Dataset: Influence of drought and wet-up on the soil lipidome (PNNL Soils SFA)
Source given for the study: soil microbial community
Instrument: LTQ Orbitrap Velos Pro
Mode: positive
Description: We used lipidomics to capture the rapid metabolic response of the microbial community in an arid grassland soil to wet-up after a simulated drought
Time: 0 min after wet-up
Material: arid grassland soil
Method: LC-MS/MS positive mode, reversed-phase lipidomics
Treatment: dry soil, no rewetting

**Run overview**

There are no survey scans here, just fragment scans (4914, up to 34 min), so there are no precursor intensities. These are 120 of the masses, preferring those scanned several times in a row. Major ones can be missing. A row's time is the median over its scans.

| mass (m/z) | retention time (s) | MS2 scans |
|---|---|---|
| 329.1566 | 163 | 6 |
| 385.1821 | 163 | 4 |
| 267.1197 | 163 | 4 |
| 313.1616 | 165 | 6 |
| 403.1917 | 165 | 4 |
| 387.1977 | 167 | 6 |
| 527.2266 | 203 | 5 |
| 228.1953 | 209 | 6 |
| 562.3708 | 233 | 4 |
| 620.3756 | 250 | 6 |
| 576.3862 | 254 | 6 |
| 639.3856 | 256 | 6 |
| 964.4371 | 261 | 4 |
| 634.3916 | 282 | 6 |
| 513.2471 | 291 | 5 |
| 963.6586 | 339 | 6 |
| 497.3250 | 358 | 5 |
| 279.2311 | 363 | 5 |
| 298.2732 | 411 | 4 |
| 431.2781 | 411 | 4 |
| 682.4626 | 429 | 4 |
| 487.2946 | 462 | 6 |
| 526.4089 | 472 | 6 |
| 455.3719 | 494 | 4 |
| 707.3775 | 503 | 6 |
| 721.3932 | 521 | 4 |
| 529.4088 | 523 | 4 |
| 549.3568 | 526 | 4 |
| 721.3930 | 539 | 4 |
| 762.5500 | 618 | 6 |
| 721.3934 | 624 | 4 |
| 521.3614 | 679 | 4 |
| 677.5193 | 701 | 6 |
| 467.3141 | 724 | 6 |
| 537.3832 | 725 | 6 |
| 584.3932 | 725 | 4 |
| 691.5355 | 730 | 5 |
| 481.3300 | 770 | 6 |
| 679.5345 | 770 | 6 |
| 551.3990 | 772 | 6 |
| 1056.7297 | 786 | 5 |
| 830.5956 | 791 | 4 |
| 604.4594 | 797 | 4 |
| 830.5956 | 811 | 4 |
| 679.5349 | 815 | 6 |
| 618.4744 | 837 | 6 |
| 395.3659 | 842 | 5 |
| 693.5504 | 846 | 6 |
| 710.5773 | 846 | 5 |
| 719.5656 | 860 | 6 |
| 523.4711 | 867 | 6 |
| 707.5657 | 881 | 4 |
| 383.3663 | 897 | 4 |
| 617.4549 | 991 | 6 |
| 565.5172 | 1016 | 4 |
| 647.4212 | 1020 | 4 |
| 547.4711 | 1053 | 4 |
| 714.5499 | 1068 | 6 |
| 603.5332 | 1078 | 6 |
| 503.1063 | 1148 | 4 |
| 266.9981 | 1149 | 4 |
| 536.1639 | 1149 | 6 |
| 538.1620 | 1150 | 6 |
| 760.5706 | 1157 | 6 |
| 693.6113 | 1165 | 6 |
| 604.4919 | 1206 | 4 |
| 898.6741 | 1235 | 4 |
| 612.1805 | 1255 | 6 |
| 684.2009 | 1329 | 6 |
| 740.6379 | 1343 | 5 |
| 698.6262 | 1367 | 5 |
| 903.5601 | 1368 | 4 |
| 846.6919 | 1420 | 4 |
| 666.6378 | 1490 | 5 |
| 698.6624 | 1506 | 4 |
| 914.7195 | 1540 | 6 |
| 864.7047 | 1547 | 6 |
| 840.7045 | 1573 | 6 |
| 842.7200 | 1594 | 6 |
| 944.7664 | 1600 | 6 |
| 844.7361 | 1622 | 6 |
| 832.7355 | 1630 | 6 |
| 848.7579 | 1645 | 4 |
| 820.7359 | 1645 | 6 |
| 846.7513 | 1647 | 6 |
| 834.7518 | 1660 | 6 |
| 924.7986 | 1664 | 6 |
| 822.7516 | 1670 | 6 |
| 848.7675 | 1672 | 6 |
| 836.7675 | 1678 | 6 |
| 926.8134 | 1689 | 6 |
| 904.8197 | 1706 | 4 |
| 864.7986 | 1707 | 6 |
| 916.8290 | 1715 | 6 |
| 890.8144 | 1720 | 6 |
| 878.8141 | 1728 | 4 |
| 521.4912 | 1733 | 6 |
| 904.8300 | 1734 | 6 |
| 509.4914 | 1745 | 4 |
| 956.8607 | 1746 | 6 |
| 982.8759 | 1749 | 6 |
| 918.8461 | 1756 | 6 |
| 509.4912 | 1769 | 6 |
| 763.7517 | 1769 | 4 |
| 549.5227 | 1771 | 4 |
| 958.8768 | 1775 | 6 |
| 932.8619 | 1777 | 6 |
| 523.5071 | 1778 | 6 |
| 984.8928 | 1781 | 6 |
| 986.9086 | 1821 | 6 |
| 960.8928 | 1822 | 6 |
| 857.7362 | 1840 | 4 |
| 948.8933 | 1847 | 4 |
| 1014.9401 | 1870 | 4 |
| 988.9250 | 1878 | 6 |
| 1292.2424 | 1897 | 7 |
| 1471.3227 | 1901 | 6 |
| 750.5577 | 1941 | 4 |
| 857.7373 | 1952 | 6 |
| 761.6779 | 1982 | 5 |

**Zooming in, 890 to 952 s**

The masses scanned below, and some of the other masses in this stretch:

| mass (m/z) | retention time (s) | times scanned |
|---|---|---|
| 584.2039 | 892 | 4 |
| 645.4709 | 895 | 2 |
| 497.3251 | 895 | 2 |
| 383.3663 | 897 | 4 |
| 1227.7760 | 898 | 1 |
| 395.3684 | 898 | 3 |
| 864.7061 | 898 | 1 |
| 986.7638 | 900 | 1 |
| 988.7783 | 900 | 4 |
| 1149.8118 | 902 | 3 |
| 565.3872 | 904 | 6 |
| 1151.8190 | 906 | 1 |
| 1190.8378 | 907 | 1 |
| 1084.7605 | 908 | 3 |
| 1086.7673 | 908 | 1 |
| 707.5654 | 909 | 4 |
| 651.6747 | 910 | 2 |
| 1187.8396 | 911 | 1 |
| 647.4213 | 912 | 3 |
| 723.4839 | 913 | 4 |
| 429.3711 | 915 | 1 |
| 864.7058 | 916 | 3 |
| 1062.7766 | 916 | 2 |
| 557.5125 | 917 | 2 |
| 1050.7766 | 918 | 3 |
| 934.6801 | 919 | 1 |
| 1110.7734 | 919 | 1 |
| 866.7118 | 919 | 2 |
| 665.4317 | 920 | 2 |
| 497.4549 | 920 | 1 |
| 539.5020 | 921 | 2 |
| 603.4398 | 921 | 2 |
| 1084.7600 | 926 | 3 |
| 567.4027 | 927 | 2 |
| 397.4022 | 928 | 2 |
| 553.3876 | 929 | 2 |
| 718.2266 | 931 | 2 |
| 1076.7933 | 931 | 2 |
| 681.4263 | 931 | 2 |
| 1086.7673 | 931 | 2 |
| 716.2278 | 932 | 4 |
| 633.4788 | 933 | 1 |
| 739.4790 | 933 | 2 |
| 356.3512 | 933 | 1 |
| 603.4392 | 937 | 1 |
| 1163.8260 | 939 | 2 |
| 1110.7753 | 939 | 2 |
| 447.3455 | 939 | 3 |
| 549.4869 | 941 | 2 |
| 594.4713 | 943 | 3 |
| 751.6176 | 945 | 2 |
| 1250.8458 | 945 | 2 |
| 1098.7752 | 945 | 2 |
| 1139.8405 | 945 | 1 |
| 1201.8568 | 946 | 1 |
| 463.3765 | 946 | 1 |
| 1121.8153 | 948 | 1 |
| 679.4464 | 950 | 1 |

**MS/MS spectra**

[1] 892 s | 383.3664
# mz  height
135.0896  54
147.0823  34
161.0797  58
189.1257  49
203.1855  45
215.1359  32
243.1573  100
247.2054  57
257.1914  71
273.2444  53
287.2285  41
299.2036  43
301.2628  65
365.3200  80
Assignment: The ion is C28H47+. A better scan would help confirm this. Some main peaks are unassigned, so the spectrum may be mixed.

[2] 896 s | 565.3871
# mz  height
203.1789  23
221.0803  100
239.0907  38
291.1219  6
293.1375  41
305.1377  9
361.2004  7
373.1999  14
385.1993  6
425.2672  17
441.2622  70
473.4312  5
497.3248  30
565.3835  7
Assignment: C36H53O5+; most likely C36H52O5 as [M+H]+. No structure assigned. Estimated probability 0.81.
Candidates for C36H52O5 [M+H]+, with the chance of each: CCC(C)C(=O)C12C(=O)C3=C(OC(C)(C)C4OC34)C(CC=C(C)C)(CC(CC=C(C)C)C1(C)CCC=C(C)C)C2=O (in silico) (0.14); other (0.86)
Peaks: 203.1789 C15H23+; 221.0803 C12H13O4+; 239.0907 C12H15O5+; 291.1219 C16H19O5+; 293.1375 C16H21O5+; 305.1377 C17H21O5+; 361.2004 C21H29O5+; 373.1999 C22H29O5+; 385.1993 C23H29O5+; 425.2672 C27H37O4+; 441.2622 C27H37O5+; 497.3248 C31H45O5+ loss of C5H8; 565.3835 C36H53O5+ (precursor)

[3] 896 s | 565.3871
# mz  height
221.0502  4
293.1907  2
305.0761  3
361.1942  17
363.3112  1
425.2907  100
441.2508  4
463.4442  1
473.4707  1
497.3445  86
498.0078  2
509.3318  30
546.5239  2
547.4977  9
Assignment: Ion formula probably C36H53O5+. A better scan would help confirm this. Some main peaks are unassigned, so the spectrum may be mixed.

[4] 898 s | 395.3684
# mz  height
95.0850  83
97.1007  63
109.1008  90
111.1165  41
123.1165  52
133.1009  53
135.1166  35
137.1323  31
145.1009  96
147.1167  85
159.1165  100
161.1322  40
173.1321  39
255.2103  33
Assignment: Fragments with one fitting formula: 173.1321 C13H17+, 161.1322 C12H17+, 159.1165 C12H15+, 147.1167 C11H15+, 145.1009 C11H13+, 137.1323 C10H17+, 135.1166 C10H15+, 133.1009 C10H13+, 123.1165 C9H15+, 111.1165 C8H15+, 109.1008 C8H13+, 97.1007 C7H13+, 95.0850 C7H11+.

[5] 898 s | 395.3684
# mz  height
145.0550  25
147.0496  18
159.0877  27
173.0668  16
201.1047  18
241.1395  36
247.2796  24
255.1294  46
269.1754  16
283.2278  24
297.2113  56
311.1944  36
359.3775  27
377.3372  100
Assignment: Ion formula probably C29H47+. A better scan would help confirm this. Some main peaks are unassigned, so the spectrum may be mixed.

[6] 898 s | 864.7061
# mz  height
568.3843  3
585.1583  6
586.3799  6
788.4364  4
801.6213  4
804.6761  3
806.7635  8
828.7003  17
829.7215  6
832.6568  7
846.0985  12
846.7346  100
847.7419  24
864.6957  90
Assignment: Ion formula probably C55H94NO6+. A better scan would help confirm this.

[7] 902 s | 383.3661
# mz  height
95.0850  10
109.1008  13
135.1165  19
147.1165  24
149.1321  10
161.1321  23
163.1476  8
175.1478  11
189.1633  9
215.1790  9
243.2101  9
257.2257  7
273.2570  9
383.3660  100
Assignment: The ion is C28H47+. Estimated probability 1.00. Likely class: Steroids and steroid derivatives.
Candidates, with the chance of each: Campesterol, CC(C)C(C)CCC(C)C1CCC2C3CC=C4CC(O)CCC4(C)C3CCC12C as [M+H-H2O]+ (0.26); 6alpha-hydroxycampestanol, CC(C)C(C)CCC(C)C1CCC2C3CC(O)C4CC(O)CCC4(C)C3CCC12C as [M+H-2H2O]+ (0.04); other (0.70)
Peaks: 95.0850 C7H11+; 109.1008 C8H13+; 135.1165 C10H15+; 147.1165 C11H15+; 149.1321 C11H17+; 161.1321 C12H17+; 163.1476 C12H19+; 175.1478 C13H19+; 189.1633 C14H21+; 215.1790 C16H23+; 243.2101 C18H27+; 257.2257 C19H29+; 273.2570 C20H33+; 383.3660 C28H47+ (precursor)

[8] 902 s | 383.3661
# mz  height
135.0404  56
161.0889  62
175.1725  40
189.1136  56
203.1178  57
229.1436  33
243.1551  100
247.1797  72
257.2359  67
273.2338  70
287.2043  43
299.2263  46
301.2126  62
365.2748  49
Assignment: The ion is C28H47+. A better scan would help confirm this. Some main peaks are unassigned, so the spectrum may be mixed.

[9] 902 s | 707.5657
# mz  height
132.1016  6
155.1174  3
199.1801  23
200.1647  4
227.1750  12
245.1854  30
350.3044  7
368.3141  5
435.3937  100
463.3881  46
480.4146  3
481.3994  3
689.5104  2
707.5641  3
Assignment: Fragments with one fitting formula: 132.1016 C6H14NO2+. Ranked ion formulas (unconfirmed): C38H80N2O7P+, score 0.11.

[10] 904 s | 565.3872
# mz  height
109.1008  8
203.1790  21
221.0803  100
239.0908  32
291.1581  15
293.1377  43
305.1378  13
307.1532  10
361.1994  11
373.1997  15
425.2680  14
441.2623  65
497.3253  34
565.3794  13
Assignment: C36H53O5+; most likely C36H52O5 as [M+H]+. No structure assigned. Estimated probability 0.81.
Candidates for C36H52O5 [M+H]+, with the chance of each: CCC(C)C(=O)C12C(=O)C3=C(OC(C)(C)C4OC34)C(CC=C(C)C)(CC(CC=C(C)C)C1(C)CCC=C(C)C)C2=O (in silico) (0.14); other (0.86)
Peaks: 109.1008 C8H13+; 203.1790 C15H23+; 221.0803 C12H13O4+; 239.0908 C12H15O5+; 291.1581 C17H23O4+; 293.1377 C16H21O5+; 305.1378 C17H21O5+; 307.1532 C17H23O5+; 361.1994 C21H29O5+; 373.1997 C22H29O5+; 425.2680 C27H37O4+; 441.2623 C27H37O5+; 497.3253 C31H45O5+ loss of C5H8

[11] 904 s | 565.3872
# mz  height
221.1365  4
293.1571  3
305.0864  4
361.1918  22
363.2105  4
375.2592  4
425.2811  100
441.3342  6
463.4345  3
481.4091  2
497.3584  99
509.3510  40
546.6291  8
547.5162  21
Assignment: Ion formula probably C36H53O5+. A better scan would help confirm this. Some main peaks are unassigned, so the spectrum may be mixed.

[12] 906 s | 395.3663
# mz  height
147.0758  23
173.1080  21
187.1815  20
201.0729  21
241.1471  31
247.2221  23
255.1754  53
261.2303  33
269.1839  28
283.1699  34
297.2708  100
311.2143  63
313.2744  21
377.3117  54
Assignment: Ion formula probably C29H47+. A better scan would help confirm this. Some main peaks are unassigned, so the spectrum may be mixed.

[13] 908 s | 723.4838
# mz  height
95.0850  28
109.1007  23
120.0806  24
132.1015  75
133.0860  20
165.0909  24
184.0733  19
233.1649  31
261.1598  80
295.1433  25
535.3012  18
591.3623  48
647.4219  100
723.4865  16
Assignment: Fragments with one fitting formula: 133.0860 C6H13O3+, 132.1015 C6H14NO2+, 120.0806 C8H10N+, 109.1007 C8H13+, 95.0850 C7H11+. Commonly read as 133.0860 (polyethylene glycol unit), 120.0806 (phenylalanine immonium), though other structures fit.

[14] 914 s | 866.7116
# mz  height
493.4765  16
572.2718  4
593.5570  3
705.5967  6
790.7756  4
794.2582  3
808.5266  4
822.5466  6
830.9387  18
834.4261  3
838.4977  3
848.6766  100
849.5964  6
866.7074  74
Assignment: Ion formula probably C55H94NO6+. The selected precursor is its M+2 isotope peak. Estimated probability 0.66.

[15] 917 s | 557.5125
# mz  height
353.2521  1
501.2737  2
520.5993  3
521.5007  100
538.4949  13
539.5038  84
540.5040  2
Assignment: Ion formula probably C34H69O5+.

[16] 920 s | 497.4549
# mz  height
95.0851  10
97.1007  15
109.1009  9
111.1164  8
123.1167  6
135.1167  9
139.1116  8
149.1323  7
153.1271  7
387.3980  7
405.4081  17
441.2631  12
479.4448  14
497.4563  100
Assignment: The ion is C31H61O4+. Estimated probability 0.97.
Peaks: 95.0851 C7H11+; 97.1007 C7H13+; 109.1009 C8H13+; 111.1164 C8H15+; 123.1167 C9H15+; 135.1167 C10H15+; 139.1116 C9H15O+; 149.1323 C11H17+; 153.1271 C10H17O+; 387.3980 C28H51+; 405.4081 C28H53O+ loss of C3H8O3; 479.4448 C31H59O3+ loss of H2O; 497.4563 C31H61O4+ (precursor)

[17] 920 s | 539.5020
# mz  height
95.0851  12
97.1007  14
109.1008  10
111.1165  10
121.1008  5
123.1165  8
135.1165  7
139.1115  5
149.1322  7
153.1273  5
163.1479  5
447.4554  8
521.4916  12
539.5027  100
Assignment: The ion is C34H67O4+. Estimated probability 0.96.
Peaks: 95.0851 C7H11+; 97.1007 C7H13+; 109.1008 C8H13+; 111.1165 C8H15+; 121.1008 C9H13+; 123.1165 C9H15+; 135.1165 C10H15+; 139.1115 C9H15O+; 149.1322 C11H17+; 153.1273 C10H17O+; 163.1479 C12H19+; 447.4554 C31H59O+ loss of C3H8O3; 521.4916 C34H65O3+ loss of H2O; 539.5027 C34H67O4+ (precursor)

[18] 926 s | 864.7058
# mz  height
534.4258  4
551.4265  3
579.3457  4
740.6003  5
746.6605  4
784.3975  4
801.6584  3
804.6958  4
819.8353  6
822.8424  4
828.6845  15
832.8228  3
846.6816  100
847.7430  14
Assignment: Ion formula probably C55H94NO6+.

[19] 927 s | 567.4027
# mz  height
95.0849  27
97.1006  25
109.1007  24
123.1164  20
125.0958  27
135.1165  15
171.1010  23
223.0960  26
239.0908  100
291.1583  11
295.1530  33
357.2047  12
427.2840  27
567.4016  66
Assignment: C36H55O5+; most likely C36H54O5 as [M+H]+. No structure assigned. Estimated probability 0.78. Likely class: Prenol lipids.
Peaks: 95.0849 C7H11+; 97.1006 C7H13+; 109.1007 C8H13+; 123.1164 C9H15+; 125.0958 C8H13O+; 135.1165 C10H15+; 171.1010 C9H15O3+; 223.0960 C12H15O4+; 239.0908 C12H15O5+; 291.1583 C17H23O4+; 295.1530 C16H23O5+; 357.2047 C22H29O4+; 427.2840 C27H39O4+; 567.4016 C36H55O5+ (precursor)

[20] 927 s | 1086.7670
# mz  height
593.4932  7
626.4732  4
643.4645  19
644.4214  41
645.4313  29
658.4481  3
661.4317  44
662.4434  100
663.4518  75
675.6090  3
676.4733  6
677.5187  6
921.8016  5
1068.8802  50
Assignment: Ion formula probably C70H104NO8+. This ion alone may not settle the call. Estimated probability 0.67.
Peaks: 644.4214 C45H56O3+•; 661.4317 C41H59NO6+•; 662.4434 C49H58O+•; 663.4518 C49H59O+

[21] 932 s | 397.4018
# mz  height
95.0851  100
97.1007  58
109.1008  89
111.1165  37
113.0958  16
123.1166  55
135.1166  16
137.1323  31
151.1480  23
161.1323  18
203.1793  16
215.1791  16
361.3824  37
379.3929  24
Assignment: C26H53O2+; most likely C26H52O2 as [M+H]+. No structure assigned. Estimated probability 0.78. Likely class: Fatty Acyls.
Peaks: 95.0851 C7H11+; 97.1007 C7H13+; 109.1008 C8H13+; 111.1165 C8H15+; 113.0958 C7H13O+; 123.1166 C9H15+; 135.1166 C10H15+; 137.1323 C10H17+; 151.1480 C11H19+; 361.3824 C26H49+ loss of 2 H2O; 379.3929 C26H51O+ loss of H2O

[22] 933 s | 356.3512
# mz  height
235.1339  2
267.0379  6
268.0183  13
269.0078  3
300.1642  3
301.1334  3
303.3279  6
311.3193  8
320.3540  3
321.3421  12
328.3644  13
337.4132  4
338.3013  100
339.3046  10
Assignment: Ion formula probably C22H46NO2+. Some main peaks are unassigned, so the spectrum may be mixed.

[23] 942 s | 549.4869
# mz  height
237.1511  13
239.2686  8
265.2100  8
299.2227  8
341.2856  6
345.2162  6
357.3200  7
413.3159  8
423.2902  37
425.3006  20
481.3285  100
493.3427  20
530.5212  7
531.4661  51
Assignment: Ion formula probably C35H65O4+. A better scan would help confirm this. Some main peaks are unassigned, so the spectrum may be mixed.

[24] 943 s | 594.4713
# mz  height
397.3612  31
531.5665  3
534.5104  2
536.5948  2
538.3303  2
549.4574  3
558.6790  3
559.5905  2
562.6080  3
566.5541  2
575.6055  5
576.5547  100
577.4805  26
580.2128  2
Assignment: Ion formula probably C35H64NO6+. A better scan would help confirm this. Some main peaks are unassigned, so the spectrum may be mixed.

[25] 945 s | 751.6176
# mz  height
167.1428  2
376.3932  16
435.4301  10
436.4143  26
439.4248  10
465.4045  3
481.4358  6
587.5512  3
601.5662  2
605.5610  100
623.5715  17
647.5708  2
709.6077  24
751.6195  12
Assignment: Neutral losses: C2H2O to 709.6077, C6H10O4 to 605.5610. Ranked ion formulas (unconfirmed): C44H83N2O7+, score 0.34.

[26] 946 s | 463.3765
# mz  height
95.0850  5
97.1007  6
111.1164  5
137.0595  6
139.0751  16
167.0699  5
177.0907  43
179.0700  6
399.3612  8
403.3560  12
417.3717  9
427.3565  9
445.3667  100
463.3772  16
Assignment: C29H51O4+; most likely C29H50O4 as [M+H]+. No structure assigned. Estimated probability 0.86.
Candidates for C29H50O4 [M+H]+, with the chance of each: CC1=C(C)C(=O)C2(CCC(C)(O)CCCC(C)CCCC(C)CCCC(C)C)OC2(C)C1=O (0.12); Alpha-Tocospiro A, CC(=O)C1(O)C(C)=C(C)C(=O)C12CCC(C)(CCCC(C)CCCC(C)CCCC(C)C)O2 (0.11); CC1=C(CCC(C)(O)CCCC(C)CCCC(C)CCCC(C)C)C(=O)C2(C)OC2(C)C1=O (0.11); CC(=O)C12OC(C)(CCCC(C)CCCC(C)CCCC(C)C)CCC1(O)C(=O)C(C)=C2C (0.05); CC1=C2CCC(C)(CCCC(C)CCCC(C)CCCC(C)C)OC23OC3(C)C(C)(O)C1=O (0.03); other (0.58)
Peaks: 95.0850 C7H11+; 97.1007 C7H13+; 111.1164 C8H15+; 137.0595 C8H9O2+; 139.0751 C8H11O2+; 167.0699 C9H11O3+; 177.0907 C11H13O2+; 179.0700 C10H11O3+; 399.3612 C28H47O+ loss of CH2O2 + H2O; 403.3560 C27H47O2+ loss of C2H4O2; 417.3717 C28H49O2+ loss of CH2O2; 427.3565 C29H47O2+ loss of 2 H2O; 445.3667 C29H49O3+ loss of H2O; 463.3772 C29H51O4+ (precursor)

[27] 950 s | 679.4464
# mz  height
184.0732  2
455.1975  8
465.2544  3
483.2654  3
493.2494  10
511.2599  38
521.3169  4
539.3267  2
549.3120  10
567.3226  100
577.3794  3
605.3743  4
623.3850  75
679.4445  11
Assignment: Neutral losses: C4H8 to 623.3850. Ranked ion formulas (unconfirmed): C42H64O5P+, score 0.18; C44H59N2O4+, score 0.12.

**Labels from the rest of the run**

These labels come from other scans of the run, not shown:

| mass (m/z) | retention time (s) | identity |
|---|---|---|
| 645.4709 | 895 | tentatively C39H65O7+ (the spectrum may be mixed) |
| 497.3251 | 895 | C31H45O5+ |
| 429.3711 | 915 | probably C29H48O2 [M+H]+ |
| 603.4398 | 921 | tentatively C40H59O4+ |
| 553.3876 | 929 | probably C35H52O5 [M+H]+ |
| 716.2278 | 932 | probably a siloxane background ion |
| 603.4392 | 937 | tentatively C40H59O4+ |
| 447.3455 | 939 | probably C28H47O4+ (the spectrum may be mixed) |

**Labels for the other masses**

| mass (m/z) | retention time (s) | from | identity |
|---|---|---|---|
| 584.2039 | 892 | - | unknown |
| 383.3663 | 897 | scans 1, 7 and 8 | probably C28H47+ (the spectrum may be mixed) |
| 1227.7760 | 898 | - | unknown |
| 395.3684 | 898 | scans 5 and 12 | tentatively C29H47+ (the spectrum may be mixed) |
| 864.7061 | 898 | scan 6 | tentatively C55H94NO6+ |
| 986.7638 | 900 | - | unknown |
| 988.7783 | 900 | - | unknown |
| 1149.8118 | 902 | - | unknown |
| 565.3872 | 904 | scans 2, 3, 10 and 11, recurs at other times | probably C36H52O5 [M+H]+ (perhaps background, or a peak's tail) |
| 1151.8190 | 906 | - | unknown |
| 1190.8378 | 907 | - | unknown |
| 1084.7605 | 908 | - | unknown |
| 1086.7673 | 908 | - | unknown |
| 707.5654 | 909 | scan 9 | unknown |
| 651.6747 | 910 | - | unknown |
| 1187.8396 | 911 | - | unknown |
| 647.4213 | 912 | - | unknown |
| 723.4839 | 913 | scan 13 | unknown |
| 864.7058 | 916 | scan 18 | tentatively C55H94NO6+ |
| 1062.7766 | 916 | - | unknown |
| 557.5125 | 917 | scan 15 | tentatively C34H69O5+ |
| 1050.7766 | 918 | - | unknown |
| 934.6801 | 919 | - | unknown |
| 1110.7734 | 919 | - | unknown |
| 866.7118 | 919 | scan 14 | perhaps an isotope peak of C55H94NO6+ |
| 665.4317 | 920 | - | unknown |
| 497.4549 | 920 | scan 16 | C31H61O4+ |
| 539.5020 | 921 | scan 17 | C34H67O4+ |
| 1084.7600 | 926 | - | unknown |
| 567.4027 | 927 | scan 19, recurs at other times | probably C36H54O5 [M+H]+ (perhaps background, or a peak's tail) |
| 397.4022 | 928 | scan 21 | probably C26H52O2 [M+H]+ |
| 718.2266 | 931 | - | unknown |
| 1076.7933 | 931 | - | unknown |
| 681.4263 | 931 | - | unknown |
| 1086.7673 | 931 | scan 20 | tentatively C70H104NO8+ |
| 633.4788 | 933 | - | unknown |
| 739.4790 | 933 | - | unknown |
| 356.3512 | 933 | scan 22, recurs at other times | tentatively C22H46NO2+ (the spectrum may be mixed) (perhaps background, or a peak's tail) |
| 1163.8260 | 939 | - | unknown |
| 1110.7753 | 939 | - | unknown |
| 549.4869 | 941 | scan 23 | tentatively C35H65O4+ (the spectrum may be mixed) |
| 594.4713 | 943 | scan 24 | tentatively C35H64NO6+ (the spectrum may be mixed) |
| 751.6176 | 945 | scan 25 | unknown |
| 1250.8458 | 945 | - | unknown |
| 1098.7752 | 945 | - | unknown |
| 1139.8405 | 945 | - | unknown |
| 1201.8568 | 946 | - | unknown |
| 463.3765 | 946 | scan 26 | probably C29H50O4 [M+H]+ |
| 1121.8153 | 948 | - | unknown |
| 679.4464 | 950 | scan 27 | unknown |